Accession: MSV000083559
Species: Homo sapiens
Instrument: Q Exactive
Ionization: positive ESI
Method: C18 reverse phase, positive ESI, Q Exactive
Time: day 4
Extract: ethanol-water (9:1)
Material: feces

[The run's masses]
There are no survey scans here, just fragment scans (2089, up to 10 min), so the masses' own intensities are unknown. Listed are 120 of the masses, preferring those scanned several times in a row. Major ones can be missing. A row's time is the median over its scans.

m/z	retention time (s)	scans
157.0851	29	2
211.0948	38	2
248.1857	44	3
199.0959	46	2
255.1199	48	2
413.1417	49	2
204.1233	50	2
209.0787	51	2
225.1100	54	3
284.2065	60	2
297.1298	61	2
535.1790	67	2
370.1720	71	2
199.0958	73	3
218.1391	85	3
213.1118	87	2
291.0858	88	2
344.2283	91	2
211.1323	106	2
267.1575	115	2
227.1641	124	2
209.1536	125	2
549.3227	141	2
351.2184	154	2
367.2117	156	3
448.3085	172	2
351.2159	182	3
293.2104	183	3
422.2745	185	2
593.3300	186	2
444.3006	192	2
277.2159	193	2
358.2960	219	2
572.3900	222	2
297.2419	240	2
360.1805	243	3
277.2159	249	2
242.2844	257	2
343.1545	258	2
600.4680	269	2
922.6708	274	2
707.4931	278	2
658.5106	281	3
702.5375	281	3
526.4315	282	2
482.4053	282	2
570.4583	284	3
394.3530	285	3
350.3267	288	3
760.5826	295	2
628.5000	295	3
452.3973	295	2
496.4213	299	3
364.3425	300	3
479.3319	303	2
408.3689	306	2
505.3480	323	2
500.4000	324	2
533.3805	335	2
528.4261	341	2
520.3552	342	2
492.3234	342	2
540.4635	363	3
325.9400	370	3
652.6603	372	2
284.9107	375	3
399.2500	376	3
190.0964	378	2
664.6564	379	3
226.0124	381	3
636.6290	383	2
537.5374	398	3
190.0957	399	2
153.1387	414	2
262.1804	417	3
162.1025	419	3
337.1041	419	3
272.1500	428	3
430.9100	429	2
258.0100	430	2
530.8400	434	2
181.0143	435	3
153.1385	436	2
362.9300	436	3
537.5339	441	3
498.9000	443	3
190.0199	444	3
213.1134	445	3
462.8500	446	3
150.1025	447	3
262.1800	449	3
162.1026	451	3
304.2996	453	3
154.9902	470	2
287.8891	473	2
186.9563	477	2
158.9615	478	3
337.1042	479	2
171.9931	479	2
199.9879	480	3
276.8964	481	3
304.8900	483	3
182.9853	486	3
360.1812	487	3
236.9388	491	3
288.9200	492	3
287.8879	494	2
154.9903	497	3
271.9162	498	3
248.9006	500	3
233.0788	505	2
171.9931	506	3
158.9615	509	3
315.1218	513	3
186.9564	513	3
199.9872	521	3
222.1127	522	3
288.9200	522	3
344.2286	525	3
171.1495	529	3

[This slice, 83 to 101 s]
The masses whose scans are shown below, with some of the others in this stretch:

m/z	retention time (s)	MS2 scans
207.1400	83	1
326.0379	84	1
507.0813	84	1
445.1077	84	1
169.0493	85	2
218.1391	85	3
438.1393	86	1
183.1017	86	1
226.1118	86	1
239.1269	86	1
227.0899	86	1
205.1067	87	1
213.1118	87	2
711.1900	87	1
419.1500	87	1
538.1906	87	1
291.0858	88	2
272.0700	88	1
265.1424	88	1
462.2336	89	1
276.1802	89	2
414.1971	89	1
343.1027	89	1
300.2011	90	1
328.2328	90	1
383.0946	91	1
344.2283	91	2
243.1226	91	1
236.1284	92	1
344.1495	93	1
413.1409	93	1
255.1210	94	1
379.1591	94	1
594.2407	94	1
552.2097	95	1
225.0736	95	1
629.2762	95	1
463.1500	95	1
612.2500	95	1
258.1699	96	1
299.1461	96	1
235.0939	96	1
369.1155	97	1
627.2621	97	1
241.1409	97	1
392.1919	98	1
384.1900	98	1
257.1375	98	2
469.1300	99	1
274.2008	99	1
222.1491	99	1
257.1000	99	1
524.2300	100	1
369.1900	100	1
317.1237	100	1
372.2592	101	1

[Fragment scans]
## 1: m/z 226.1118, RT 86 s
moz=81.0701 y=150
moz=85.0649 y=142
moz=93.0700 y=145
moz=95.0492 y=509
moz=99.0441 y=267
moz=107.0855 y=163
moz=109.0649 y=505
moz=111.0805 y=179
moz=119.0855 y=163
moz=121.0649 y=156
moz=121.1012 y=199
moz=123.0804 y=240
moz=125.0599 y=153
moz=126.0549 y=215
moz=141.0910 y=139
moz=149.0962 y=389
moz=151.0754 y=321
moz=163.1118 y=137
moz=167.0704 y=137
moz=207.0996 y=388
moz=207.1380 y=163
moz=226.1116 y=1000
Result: By mass alone: 119.0855 C9H11+, 107.0855 C8H11+, 93.0700 C7H9+, 81.0701 C6H9+.

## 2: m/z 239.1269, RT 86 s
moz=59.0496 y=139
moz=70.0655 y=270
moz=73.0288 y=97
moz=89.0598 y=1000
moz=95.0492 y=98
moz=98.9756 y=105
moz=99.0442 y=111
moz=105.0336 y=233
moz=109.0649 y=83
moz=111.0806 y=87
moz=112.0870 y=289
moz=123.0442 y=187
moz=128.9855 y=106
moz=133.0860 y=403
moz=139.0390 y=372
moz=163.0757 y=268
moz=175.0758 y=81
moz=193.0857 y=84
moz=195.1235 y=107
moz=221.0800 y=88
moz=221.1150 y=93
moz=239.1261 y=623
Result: By mass alone: 89.0598 C4H9O2+, 73.0288 C3H5O2+, 70.0655 C4H8N+, 59.0496 C3H7O+. Possible markers: 89.0598 (polyethylene glycol unit), 70.0655 (proline immonium).

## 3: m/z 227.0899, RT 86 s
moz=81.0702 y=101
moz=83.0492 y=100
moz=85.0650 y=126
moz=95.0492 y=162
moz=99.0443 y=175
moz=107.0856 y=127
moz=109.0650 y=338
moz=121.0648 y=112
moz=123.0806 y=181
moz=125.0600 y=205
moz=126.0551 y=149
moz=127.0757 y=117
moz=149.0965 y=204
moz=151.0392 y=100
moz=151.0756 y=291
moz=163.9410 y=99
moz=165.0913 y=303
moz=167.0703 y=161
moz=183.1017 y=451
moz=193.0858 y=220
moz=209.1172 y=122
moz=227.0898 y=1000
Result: Ion C11H15O5+, likely [M+H]+ of C11H14O5; structure open. This scan alone may not settle the call. (p = 0.83).
Fragment ions:
- 81.0702 C6H9+
- 83.0492 C5H7O+
- 85.0650 C5H9O+
- 95.0492 C6H7O+
- 99.0443 C5H7O2+
- 107.0856 C8H11+
- 109.0650 C7H9O+
- 121.0648 C8H9O+
- 123.0806 C8H11O+
- 125.0600 C7H9O2+
- 127.0757 C7H11O2+
- 149.0965 C10H13O+ (loss of CH2O4)
- 151.0392 C8H7O3+ (loss of C3H8O2)
- 151.0756 C9H11O2+ (loss of C2H4O3)
- 165.0913 C10H13O2+ (loss of CH2O3)
- 167.0703 C9H11O3+ (loss of C2H4O2)
- 183.1017 C10H15O3+ (loss of CO2)
- 227.0898 C11H15O5+ precursor

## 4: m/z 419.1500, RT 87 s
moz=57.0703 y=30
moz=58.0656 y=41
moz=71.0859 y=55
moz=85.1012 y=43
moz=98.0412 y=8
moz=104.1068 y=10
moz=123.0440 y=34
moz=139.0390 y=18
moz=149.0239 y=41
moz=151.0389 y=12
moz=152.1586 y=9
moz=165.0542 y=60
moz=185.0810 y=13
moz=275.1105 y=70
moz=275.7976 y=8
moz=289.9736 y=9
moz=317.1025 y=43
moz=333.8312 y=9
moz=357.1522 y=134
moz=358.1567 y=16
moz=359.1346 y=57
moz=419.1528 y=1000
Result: Best ion formula, uncertain: C16H28NaO11+. This scan alone may not settle the call. (p = 0.64).
Fragment ions:
- 57.0703 C4H9+
- 71.0859 C5H11+
- 85.1012 C6H13+
- 123.0440 C7H7O2+
- 139.0390 C7H7O3+
- 149.0239 C8H5O3+
- 151.0389 C8H7O3+
- 165.0542 C9H9O3+
- 185.0810 C9H13O4+
- 275.1105 C10H20NaO7+
- 357.1522 C15H26NaO8+ (loss of CH2O3)
- 359.1346 C16H23O9+
- 419.1528 C16H28NaO11+ precursor

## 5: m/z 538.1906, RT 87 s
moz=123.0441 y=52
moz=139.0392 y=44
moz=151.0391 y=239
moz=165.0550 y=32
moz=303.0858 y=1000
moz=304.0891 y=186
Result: Formula candidates: C25H32NO12+ 0.28; C23H33NNaO12+ 0.08.

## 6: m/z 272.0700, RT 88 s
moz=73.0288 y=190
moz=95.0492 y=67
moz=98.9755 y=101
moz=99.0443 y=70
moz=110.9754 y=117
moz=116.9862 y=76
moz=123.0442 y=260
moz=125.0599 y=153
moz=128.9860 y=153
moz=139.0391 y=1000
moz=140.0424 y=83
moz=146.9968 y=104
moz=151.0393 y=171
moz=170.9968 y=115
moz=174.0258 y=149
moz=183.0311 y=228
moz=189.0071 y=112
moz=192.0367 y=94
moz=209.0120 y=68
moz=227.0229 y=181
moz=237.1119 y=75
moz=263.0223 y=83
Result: Formula candidates: C10H14N3O4S+ 0.43. By mass alone: 73.0288 C3H5O2+.

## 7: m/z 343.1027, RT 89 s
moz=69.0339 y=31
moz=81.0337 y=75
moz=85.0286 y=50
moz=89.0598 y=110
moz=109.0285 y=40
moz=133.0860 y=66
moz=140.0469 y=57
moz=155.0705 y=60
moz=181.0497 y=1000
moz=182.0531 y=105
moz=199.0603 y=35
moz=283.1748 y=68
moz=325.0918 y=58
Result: [M+H-H2O]+ of C15H20O10; a weak lead is COc1cc(C(=O)OCC2OC(O)C(O)C(O)C2O)cc(OC)c1O or something close to it. (p = 0.51).
Chance of each structure for C15H20O10 [M+H-H2O]+:
- COc1cc(C(=O)OCC2OC(O)C(O)C(O)C2O)cc(OC)c1O, p=38%
- Benzoic acid + 1O, 2MeO, O-Hex, COc1cc(C(=O)OC2OC(CO)C(O)C(O)C2O)cc(OC)c1O, p=9%
- other, p=53%
Fragment ions:
- 81.0337 C5H5O+
- 85.0286 C4H5O2+
- 89.0598 C4H9O2+
- 109.0285 C6H5O2+
- 133.0860 C6H13O3+
- 155.0705 C8H11O3+
- 181.0497 C9H9O4+
- 325.0918 C15H17O8+ (loss of H2O)

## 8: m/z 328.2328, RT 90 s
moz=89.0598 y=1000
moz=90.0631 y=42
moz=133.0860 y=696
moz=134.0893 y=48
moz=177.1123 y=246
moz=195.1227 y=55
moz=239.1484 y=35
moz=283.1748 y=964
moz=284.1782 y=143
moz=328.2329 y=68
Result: [M+NH4]+ of C14H30O7; best candidate, uncertain: CCOCCOCCOCCOCCOCCOCCO. (p = 0.63). Class: Organooxygen compounds.
Chance of each structure for C14H30O7 [M+NH4]+:
- CCOCCOCCOCCOCCOCCOCCO, p=63%
- other, p=37%
Fragment ions:
- 89.0598 C4H9O2+
- 133.0860 C6H13O3+
- 177.1123 C8H17O4+
- 195.1227 C8H19O5+
- 283.1748 C12H27O7+ (loss of C2H7N)
- 328.2329 C14H34NO7+ precursor

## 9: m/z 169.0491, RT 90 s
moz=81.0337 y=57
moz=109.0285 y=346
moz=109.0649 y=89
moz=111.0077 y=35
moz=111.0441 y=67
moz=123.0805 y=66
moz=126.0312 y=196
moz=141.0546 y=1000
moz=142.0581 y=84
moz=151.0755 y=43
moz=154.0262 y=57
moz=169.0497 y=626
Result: Ion C8H9O4+, likely [M+H]+ of C8H8O4; structure open. (p = 0.83).
Fragment ions:
- 81.0337 C5H5O+ (loss of C3H4O3)
- 109.0285 C6H5O2+ (loss of C2H4O2)
- 111.0441 C6H7O2+ (loss of C2H2O2)
- 126.0312 C6H6O3+•
- 141.0546 C7H9O3+ (loss of CO)
- 169.0497 C8H9O4+ precursor

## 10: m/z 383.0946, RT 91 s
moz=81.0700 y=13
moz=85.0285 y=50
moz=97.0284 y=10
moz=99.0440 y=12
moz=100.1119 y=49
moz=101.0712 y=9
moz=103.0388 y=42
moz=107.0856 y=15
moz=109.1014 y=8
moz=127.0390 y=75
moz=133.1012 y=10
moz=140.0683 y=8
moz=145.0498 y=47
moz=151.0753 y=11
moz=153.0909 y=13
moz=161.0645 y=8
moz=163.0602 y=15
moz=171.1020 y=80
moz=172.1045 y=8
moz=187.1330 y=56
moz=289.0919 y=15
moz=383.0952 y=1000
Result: Ion C15H20NaO10+, likely [M+Na]+ of C15H20O10; structure open. This scan alone may not settle the call. (p = 0.84).
Chance of each structure for C15H20O10 [M+Na]+:
- Benzoic acid + 1O, 2MeO, O-Hex, COc1cc(C(=O)OC2OC(CO)C(O)C(O)C2O)cc(OC)c1O, p=8%
- Glucosyringic acid, COc1cc(C(=O)O)cc(OC)c1OC1OC(CO)C(O)C(O)C1O, p=7%
- other, p=85%
Fragment ions:
- 81.0700 C6H9+
- 85.0285 C4H5O2+
- 97.0284 C5H5O2+
- 99.0440 C5H7O2+
- 103.0388 C4H7O3+
- 107.0856 C8H11+
- 109.1014 C8H13+
- 127.0390 C6H7O3+
- 133.1012 C10H13+
- 145.0498 C6H9O4+
- 151.0753 C9H11O2+
- 153.0909 C9H13O2+
- 163.0602 C6H11O5+
- 171.1020 C9H15O3+
- 289.0919 C12H17O8+ (loss of C3H3NaO2)
- 383.0952 C15H20NaO10+ precursor

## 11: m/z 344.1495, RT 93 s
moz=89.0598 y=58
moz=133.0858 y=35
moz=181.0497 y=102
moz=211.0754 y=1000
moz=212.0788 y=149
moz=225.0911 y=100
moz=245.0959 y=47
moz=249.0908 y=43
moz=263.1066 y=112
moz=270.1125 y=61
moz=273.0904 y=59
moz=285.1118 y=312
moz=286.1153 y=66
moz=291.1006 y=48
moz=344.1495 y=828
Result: Best ion formula, uncertain: C19H22NO5+. (p = 0.84).
Fragment ions:
- 181.0497 C9H9O4+
- 211.0754 C14H11O2+
- 225.0911 C15H13O2+
- 245.0959 C18H13O+
- 249.0908 C17H13O2+
- 263.1066 C18H15O2+
- 270.1125 C16H16NO3+ (loss of C3H6O2)
- 273.0904 C19H13O2+
- 285.1118 C17H17O4+ (loss of C2H5NO)
- 291.1006 C19H15O3+ (loss of 2 H2O + NH3)
- 344.1495 C19H22NO5+ precursor

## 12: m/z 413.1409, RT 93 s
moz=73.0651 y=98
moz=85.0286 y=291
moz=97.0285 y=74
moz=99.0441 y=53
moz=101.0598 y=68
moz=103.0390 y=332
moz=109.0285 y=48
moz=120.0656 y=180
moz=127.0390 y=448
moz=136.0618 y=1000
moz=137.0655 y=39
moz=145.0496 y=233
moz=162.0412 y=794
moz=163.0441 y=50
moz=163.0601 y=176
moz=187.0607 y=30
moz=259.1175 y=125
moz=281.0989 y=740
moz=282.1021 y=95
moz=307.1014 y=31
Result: [M+H]+ of C15H20N6O8; best candidate, uncertain: N6-Threonylcarbamoyladenosine, CC(O)C(NC(=O)Nc1ncnc2c1ncn2C1OC(CO)C(O)C1O)C(=O)O. (p = 0.66). Class: Purine nucleosides.
Chance of each structure for C15H20N6O8 [M+H]+:
- N6-Threonylcarbamoyladenosine, CC(O)C(NC(=O)Nc1ncnc2c1ncn2C1OC(CO)C(O)C1O)C(=O)O, p=66%
- CC(O)C(NC(=O)Nc1ncnc2nc[nH]c12)C(=O)OC1OC(CO)C(O)C1O, p=4%
- other, p=30%
Fragment ions:
- 73.0651 C4H9O+
- 85.0286 C4H5O2+
- 97.0285 C5H5O2+
- 99.0441 C5H7O2+
- 101.0598 C5H9O2+
- 103.0390 C4H7O3+
- 109.0285 C6H5O2+
- 120.0656 C4H10NO3+
- 127.0390 C6H7O3+
- 136.0618 C5H6N5+
- 145.0496 C6H9O4+
- 162.0412 C6H4N5O+
- 163.0601 C6H11O5+
- 281.0989 C10H13N6O4+

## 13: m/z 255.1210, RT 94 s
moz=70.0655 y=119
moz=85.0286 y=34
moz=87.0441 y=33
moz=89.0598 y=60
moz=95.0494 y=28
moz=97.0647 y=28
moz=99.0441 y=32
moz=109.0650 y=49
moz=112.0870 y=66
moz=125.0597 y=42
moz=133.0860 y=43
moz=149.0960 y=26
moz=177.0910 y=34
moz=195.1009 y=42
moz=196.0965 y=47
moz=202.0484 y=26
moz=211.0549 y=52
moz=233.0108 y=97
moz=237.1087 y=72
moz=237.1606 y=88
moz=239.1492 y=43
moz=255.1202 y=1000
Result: Losses from the precursor: C2H4O2 to 195.1009. By mass alone: 89.0598 C4H9O2+, 87.0441 C4H7O2+, 85.0286 C4H5O2+, 70.0655 C4H8N+. Possible markers: 89.0598 (polyethylene glycol unit), 70.0655 (proline immonium).

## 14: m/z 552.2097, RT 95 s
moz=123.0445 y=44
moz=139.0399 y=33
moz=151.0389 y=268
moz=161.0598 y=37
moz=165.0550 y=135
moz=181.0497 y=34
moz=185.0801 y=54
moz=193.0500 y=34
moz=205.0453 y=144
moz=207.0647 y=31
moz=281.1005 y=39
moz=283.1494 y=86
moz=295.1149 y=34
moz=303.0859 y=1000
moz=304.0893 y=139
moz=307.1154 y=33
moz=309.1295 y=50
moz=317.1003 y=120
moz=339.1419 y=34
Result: Best ion formula, uncertain: C26H34NO12+. (p = 0.83).
Fragment ions:
- 123.0445 C7H7O2+
- 151.0389 C8H7O3+
- 165.0550 C9H9O3+
- 185.0801 C9H13O4+
- 283.1494 C22H19+
- 303.0859 C16H15O6+
- 309.1295 C23H17O+
- 317.1003 C17H17O6+

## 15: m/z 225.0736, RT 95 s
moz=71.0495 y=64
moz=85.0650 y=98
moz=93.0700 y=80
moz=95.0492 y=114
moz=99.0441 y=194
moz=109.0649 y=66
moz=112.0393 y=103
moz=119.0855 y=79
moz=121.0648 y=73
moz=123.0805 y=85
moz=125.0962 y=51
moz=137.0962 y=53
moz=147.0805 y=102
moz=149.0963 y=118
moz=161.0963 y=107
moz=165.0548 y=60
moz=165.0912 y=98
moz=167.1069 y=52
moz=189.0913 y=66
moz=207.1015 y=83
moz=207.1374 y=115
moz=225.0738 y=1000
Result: Ion C9H14NaO5+, likely [M+Na]+ of C9H14O5; structure open. (p = 0.77).
Fragment ions:
- 71.0495 C4H7O+
- 85.0650 C5H9O+
- 93.0700 C7H9+
- 95.0492 C6H7O+
- 99.0441 C5H7O2+
- 109.0649 C7H9O+
- 121.0648 C8H9O+
- 123.0805 C8H11O+
- 165.0548 C9H9O3+
- 225.0738 C9H14NaO5+ precursor

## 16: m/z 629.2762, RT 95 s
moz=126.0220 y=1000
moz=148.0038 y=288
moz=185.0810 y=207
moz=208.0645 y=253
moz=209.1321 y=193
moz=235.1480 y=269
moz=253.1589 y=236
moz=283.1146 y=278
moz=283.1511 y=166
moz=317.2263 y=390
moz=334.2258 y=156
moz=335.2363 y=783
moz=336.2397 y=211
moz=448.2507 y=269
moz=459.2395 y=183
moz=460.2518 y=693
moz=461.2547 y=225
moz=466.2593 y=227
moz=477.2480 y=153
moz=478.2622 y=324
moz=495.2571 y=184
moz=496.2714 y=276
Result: Best ion formula, uncertain: C26H49N2O11S2+. (p = 0.51).
Fragment ions:
- 126.0220 C2H8NO3S+
- 185.0810 C9H13O4+
- 208.0645 C7H14NO4S+
- 448.2507 C25H38NO4S+
- 460.2518 C22H38NO9+
- 478.2622 C22H40NO10+

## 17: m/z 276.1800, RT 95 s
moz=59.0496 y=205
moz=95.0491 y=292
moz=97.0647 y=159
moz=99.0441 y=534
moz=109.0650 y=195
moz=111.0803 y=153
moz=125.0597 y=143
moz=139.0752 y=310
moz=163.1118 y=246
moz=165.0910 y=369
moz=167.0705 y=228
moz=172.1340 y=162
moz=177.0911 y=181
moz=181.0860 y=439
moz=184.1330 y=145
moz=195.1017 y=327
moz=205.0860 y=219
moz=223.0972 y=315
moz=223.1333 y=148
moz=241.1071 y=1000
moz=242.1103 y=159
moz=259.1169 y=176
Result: Best ion formula, uncertain: C13H26NO5+. This scan alone may not settle the call. (p = 0.85).
Chance of each structure for C13H25NO5 [M+H]+:
- CCCCOCC(=O)OC(CC(=O)[O-])C[N+](C)(C)C (in silico), p=14%
- other, p=86%
Fragment ions:
- 59.0496 C3H7O+
- 95.0491 C6H7O+
- 97.0647 C6H9O+
- 99.0441 C5H7O2+
- 109.0650 C7H9O+
- 111.0803 C7H11O+
- 125.0597 C7H9O2+
- 139.0752 C8H11O2+
- 163.1118 C11H15O+
- 165.0910 C10H13O2+
- 172.1340 C9H18NO2+
- 177.0911 C11H13O2+
- 181.0860 C10H13O3+
- 184.1330 C10H18NO2+ (loss of C3H8O3)
- 195.1017 C11H15O3+
- 223.1333 C13H19O3+ (loss of 2 H2O + NH3)

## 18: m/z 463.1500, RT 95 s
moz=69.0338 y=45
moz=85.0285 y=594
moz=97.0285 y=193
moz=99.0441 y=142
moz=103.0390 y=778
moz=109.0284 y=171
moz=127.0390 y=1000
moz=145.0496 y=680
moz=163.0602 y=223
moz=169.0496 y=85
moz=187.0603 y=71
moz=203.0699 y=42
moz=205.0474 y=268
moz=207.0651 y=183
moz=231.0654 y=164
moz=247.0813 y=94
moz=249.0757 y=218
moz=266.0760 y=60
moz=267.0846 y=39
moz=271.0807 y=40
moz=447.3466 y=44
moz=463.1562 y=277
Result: By mass alone: 103.0390 C4H7O3+, 85.0285 C4H5O2+.

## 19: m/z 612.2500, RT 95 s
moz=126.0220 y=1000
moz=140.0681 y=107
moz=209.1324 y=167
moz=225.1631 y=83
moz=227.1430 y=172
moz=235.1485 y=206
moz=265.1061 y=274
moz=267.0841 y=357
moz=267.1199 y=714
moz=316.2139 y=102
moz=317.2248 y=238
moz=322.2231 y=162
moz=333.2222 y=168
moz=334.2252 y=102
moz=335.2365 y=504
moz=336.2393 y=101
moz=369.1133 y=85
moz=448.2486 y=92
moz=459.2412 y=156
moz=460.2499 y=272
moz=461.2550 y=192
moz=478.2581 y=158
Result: Ion C26H46NO11S2+, likely [M+H]+ of C26H45NO11S2; structure open. (p = 0.87). Class: Steroids and steroid derivatives. This scan alone may not settle the call.
Fragment ions:
- 126.0220 C2H8NO3S+
- 209.1324 C16H17+
- 225.1631 C17H21+
- 227.1430 C16H19O+
- 235.1485 C18H19+
- 267.0841 C17H15OS+
- 267.1199 C18H19S+
- 317.2248 C24H29+
- 333.2222 C24H29O+
- 334.2252 C17H36NOS2+
- 335.2365 C24H31O+
- 459.2412 C23H39O7S+
- 460.2499 C23H40O7S+•
- 461.2550 C23H41O7S+

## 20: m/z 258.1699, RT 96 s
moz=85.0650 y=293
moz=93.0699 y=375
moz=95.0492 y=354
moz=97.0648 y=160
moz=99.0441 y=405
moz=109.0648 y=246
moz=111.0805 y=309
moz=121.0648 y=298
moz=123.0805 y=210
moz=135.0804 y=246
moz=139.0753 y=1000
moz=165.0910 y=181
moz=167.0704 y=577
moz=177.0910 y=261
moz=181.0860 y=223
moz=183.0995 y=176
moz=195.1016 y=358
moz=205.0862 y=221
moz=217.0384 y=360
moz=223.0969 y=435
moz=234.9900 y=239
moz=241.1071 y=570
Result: Ion C13H24NO4+, likely [M+NH4]+ of C13H20O4; structure open. (p = 0.85).
Fragment ions:
- 85.0650 C5H9O+
- 93.0699 C7H9+
- 95.0492 C6H7O+
- 97.0648 C6H9O+
- 99.0441 C5H7O2+
- 109.0648 C7H9O+
- 111.0805 C7H11O+
- 121.0648 C8H9O+
- 123.0805 C8H11O+
- 135.0804 C9H11O+
- 139.0753 C8H11O2+
- 165.0910 C10H13O2+
- 177.0910 C11H13O2+
- 181.0860 C10H13O3+
- 195.1016 C11H15O3+

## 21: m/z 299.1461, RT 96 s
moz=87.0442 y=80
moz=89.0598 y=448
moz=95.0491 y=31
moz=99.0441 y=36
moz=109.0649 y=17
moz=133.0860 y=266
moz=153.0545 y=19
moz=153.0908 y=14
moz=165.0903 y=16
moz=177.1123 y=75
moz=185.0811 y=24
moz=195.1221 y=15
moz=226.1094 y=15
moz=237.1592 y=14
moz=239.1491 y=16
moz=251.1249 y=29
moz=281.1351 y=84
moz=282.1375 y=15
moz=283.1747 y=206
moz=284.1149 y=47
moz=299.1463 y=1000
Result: Ion C13H24NaO6+, likely [M+Na]+ of C13H24O6; structure open. This scan alone may not settle the call. (p = 0.84).
Fragment ions:
- 87.0442 C4H7O2+
- 89.0598 C4H9O2+
- 95.0491 C6H7O+
- 99.0441 C5H7O2+
- 133.0860 C6H13O3+
- 153.0545 C8H9O3+
- 177.1123 C8H17O4+
- 185.0811 C9H13O4+
- 251.1249 C12H20NaO4+ (loss of CH4O2)
- 281.1351 C13H22NaO5+ (loss of H2O)
- 299.1463 C13H24NaO6+ precursor

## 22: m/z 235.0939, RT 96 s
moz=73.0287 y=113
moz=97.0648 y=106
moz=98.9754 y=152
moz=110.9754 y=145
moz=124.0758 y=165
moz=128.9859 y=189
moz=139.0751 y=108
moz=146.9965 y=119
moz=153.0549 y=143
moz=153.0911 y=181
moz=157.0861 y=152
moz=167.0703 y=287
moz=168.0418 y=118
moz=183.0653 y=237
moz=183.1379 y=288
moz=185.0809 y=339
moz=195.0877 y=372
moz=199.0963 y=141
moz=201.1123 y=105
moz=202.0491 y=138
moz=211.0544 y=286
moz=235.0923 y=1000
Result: By mass alone: 73.0287 C3H5O2+.

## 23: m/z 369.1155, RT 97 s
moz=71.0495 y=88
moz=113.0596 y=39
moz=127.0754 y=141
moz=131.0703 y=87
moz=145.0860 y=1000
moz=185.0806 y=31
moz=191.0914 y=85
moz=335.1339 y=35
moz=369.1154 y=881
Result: Ion C15H22NaO9+, likely [M+Na]+ of C15H22O9; structure open. This scan alone may not settle the call. (p = 0.71).
Fragment ions:
- 71.0495 C4H7O+
- 127.0754 C7H11O2+
- 131.0703 C6H11O3+
- 145.0860 C7H13O3+
- 191.0914 C8H15O5+
- 369.1154 C15H22NaO9+ precursor

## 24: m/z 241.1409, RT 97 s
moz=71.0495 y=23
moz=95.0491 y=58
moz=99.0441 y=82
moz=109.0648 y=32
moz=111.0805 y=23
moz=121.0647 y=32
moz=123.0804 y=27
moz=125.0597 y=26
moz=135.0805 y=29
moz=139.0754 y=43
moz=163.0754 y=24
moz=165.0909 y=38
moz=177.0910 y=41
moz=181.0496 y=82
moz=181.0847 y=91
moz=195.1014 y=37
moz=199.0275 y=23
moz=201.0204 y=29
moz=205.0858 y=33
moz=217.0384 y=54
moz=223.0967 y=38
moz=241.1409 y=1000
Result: Ion C11H22NaO4+, likely [M+Na]+ of C11H22O4; structure open. Another ion of the same compound would help confirm this. (p = 0.79).
Fragment ions:
- 71.0495 C4H7O+
- 95.0491 C6H7O+
- 99.0441 C5H7O2+
- 109.0648 C7H9O+
- 111.0805 C7H11O+
- 121.0647 C8H9O+
- 123.0804 C8H11O+
- 125.0597 C7H9O2+
- 135.0805 C9H11O+
- 139.0754 C8H11O2+
- 181.0847 C8H14NaO3+ (loss of C3H8O)
- 241.1409 C11H22NaO4+ precursor

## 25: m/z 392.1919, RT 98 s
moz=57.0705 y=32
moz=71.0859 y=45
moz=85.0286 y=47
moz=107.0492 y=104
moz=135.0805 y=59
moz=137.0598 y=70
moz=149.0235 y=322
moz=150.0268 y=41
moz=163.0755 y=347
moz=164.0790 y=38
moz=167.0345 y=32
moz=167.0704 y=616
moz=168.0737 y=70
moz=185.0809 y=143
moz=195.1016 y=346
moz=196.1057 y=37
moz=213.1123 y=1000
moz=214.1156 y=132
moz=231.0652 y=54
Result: [M+NH4]+ of C17H26O9; a weak lead is Dihydrosyringin, COc1cc(CCCO)cc(OC)c1OC1OC(CO)C(O)C(O)C1O or something close to it. (p = 0.62). Class: Organooxygen compounds.
Fragment ions:
- 71.0859 C5H11+
- 85.0286 C4H5O2+
- 107.0492 C7H7O+
- 135.0805 C9H11O+
- 137.0598 C8H9O2+
- 149.0235 C8H5O3+
- 163.0755 C10H11O2+
- 167.0704 C9H11O3+
- 185.0809 C9H13O4+
- 195.1016 C11H15O3+
- 213.1123 C11H17O4+

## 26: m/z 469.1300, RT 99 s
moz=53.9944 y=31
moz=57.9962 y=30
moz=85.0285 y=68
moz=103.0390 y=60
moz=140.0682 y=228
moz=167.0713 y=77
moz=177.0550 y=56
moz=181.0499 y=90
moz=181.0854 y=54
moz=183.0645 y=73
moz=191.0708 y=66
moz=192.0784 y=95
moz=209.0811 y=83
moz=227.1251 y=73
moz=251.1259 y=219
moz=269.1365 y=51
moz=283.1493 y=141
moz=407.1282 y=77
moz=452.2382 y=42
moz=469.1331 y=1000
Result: Best ion formula, uncertain: C19H26NaO12+. This scan alone may not settle the call. (p = 0.72).
Chance of each structure for C19H26O12 [M+Na]+:
- COc1cc(OC2OC(COC(=O)CC(C)(O)CC(=O)O)C(O)C(O)C2O)ccc1O, p=26%
- other, p=74%
Fragment ions:
- 85.0285 C4H5O2+
- 103.0390 C4H7O3+
- 167.0713 C9H11O3+
- 177.0550 C10H9O3+
- 181.0499 C9H9O4+
- 181.0854 C10H13O3+
- 183.0645 C9H11O4+
- 191.0708 C11H11O3+
- 192.0784 C11H12O3+•
- 209.0811 C11H13O4+
- 227.1251 C10H20NaO4+
- 251.1259 C12H20NaO4+
- 269.1365 C12H22NaO5+
- 469.1331 C19H26NaO12+ precursor

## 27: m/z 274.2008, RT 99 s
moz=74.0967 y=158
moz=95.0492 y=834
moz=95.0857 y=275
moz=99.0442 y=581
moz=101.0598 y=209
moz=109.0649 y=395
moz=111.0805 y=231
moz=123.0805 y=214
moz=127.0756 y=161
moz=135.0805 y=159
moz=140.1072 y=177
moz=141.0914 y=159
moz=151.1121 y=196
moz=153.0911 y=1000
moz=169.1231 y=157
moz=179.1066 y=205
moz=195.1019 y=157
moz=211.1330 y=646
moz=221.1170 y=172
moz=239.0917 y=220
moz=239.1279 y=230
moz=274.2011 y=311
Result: Best ion formula, uncertain: C14H28NO4+. (p = 0.69).
Fragment ions:
- 95.0492 C6H7O+
- 95.0857 C7H11+
- 99.0442 C5H7O2+
- 101.0598 C5H9O2+
- 109.0649 C7H9O+
- 111.0805 C7H11O+
- 123.0805 C8H11O+
- 127.0756 C7H11O2+
- 135.0805 C9H11O+
- 141.0914 C8H13O2+
- 169.1231 C10H17O2+
- 179.1066 C11H15O2+
- 211.1330 C12H19O3+
- 274.2011 C14H28NO4+ precursor

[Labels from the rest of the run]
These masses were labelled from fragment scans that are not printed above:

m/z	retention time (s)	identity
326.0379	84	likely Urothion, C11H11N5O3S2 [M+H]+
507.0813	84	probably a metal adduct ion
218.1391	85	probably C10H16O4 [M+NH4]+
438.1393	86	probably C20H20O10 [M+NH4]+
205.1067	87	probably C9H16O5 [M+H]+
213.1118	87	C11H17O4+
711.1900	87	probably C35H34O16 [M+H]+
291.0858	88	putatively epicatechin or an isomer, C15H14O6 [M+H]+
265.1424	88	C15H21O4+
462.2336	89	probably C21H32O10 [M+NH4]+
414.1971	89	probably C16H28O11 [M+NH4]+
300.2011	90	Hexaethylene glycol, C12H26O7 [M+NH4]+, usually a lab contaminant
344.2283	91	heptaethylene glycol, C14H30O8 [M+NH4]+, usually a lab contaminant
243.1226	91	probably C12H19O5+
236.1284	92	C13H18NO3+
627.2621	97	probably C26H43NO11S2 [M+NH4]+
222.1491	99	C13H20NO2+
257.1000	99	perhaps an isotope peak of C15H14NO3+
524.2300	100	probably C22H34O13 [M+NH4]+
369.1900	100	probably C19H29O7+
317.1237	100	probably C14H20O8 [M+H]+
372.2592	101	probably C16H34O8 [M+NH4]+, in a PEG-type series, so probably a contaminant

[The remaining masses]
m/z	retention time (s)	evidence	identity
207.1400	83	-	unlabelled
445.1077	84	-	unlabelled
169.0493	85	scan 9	probably C8H8O4 [M+H]+
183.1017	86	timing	probably [M+H-H2O]+ of the molecule that gives 218.1391 (C10H16O4)
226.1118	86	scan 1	unlabelled
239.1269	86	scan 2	unlabelled
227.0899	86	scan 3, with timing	probably C11H14O5 [M+H]+, though it may just be [M+Na]+ of the molecule that gives 205.1067 (C9H16O5)
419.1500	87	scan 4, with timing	probably [M+Na]+ of the molecule that gives 414.1971 (C16H28O11)
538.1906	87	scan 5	unlabelled
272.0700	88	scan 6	unlabelled
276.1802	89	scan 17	tentatively C13H26NO5+
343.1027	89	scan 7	tentatively COc1cc(C(=O)OCC2OC(O)C(O)C(O)C2O)cc(OC)c1O or an isomer, C15H20O10 [M+H-H2O]+
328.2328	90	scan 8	tentatively CCOCCOCCOCCOCCOCCOCCO, C14H30O7 [M+NH4]+, usually a lab contaminant
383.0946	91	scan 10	probably C15H20O10 [M+Na]+
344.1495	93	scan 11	tentatively C19H22NO5+
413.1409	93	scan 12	tentatively N6-Threonylcarbamoyladenosine, C15H20N6O8 [M+H]+
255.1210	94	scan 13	unlabelled
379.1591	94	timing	probably [M+H-H2O]+ of the molecule that gives 414.1971 (C16H28O11)
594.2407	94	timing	probably [M+H-H2O]+ of the molecule that gives 612.2500 (C26H45NO11S2)
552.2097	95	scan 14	tentatively C26H34NO12+
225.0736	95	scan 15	probably C9H14O5 [M+Na]+
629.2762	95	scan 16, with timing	probably [M+NH4]+ of the molecule that gives 612.2500 (C26H45NO11S2)
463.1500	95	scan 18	unlabelled
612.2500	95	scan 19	probably C26H45NO11S2 [M+H]+
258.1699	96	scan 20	probably C13H20O4 [M+NH4]+
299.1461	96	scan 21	probably C13H24O6 [M+Na]+
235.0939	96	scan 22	unlabelled
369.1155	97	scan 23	probably C15H22O9 [M+Na]+
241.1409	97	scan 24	probably C11H22O4 [M+Na]+
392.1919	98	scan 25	tentatively Dihydrosyringin or an isomer, C17H26O9 [M+NH4]+
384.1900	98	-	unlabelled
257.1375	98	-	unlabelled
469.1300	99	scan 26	tentatively C19H26NaO12+
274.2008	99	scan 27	tentatively C14H28NO4+

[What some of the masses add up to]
- At 85 s, 2 masses probably come from one molecule, C10H16O4: 218.1391 [M+NH4]+ and 183.1017 [M+H-H2O]+.
- At 89 s, 3 masses probably come from one molecule, C16H28O11: 414.1971 [M+NH4]+, 419.1500 [M+Na]+ and 379.1591 [M+H-H2O]+.
- At 95 s, 3 masses probably come from one molecule, C26H45NO11S2: 612.2500 [M+H]+, 629.2762 [M+NH4]+ and 594.2407 [M+H-H2O]+.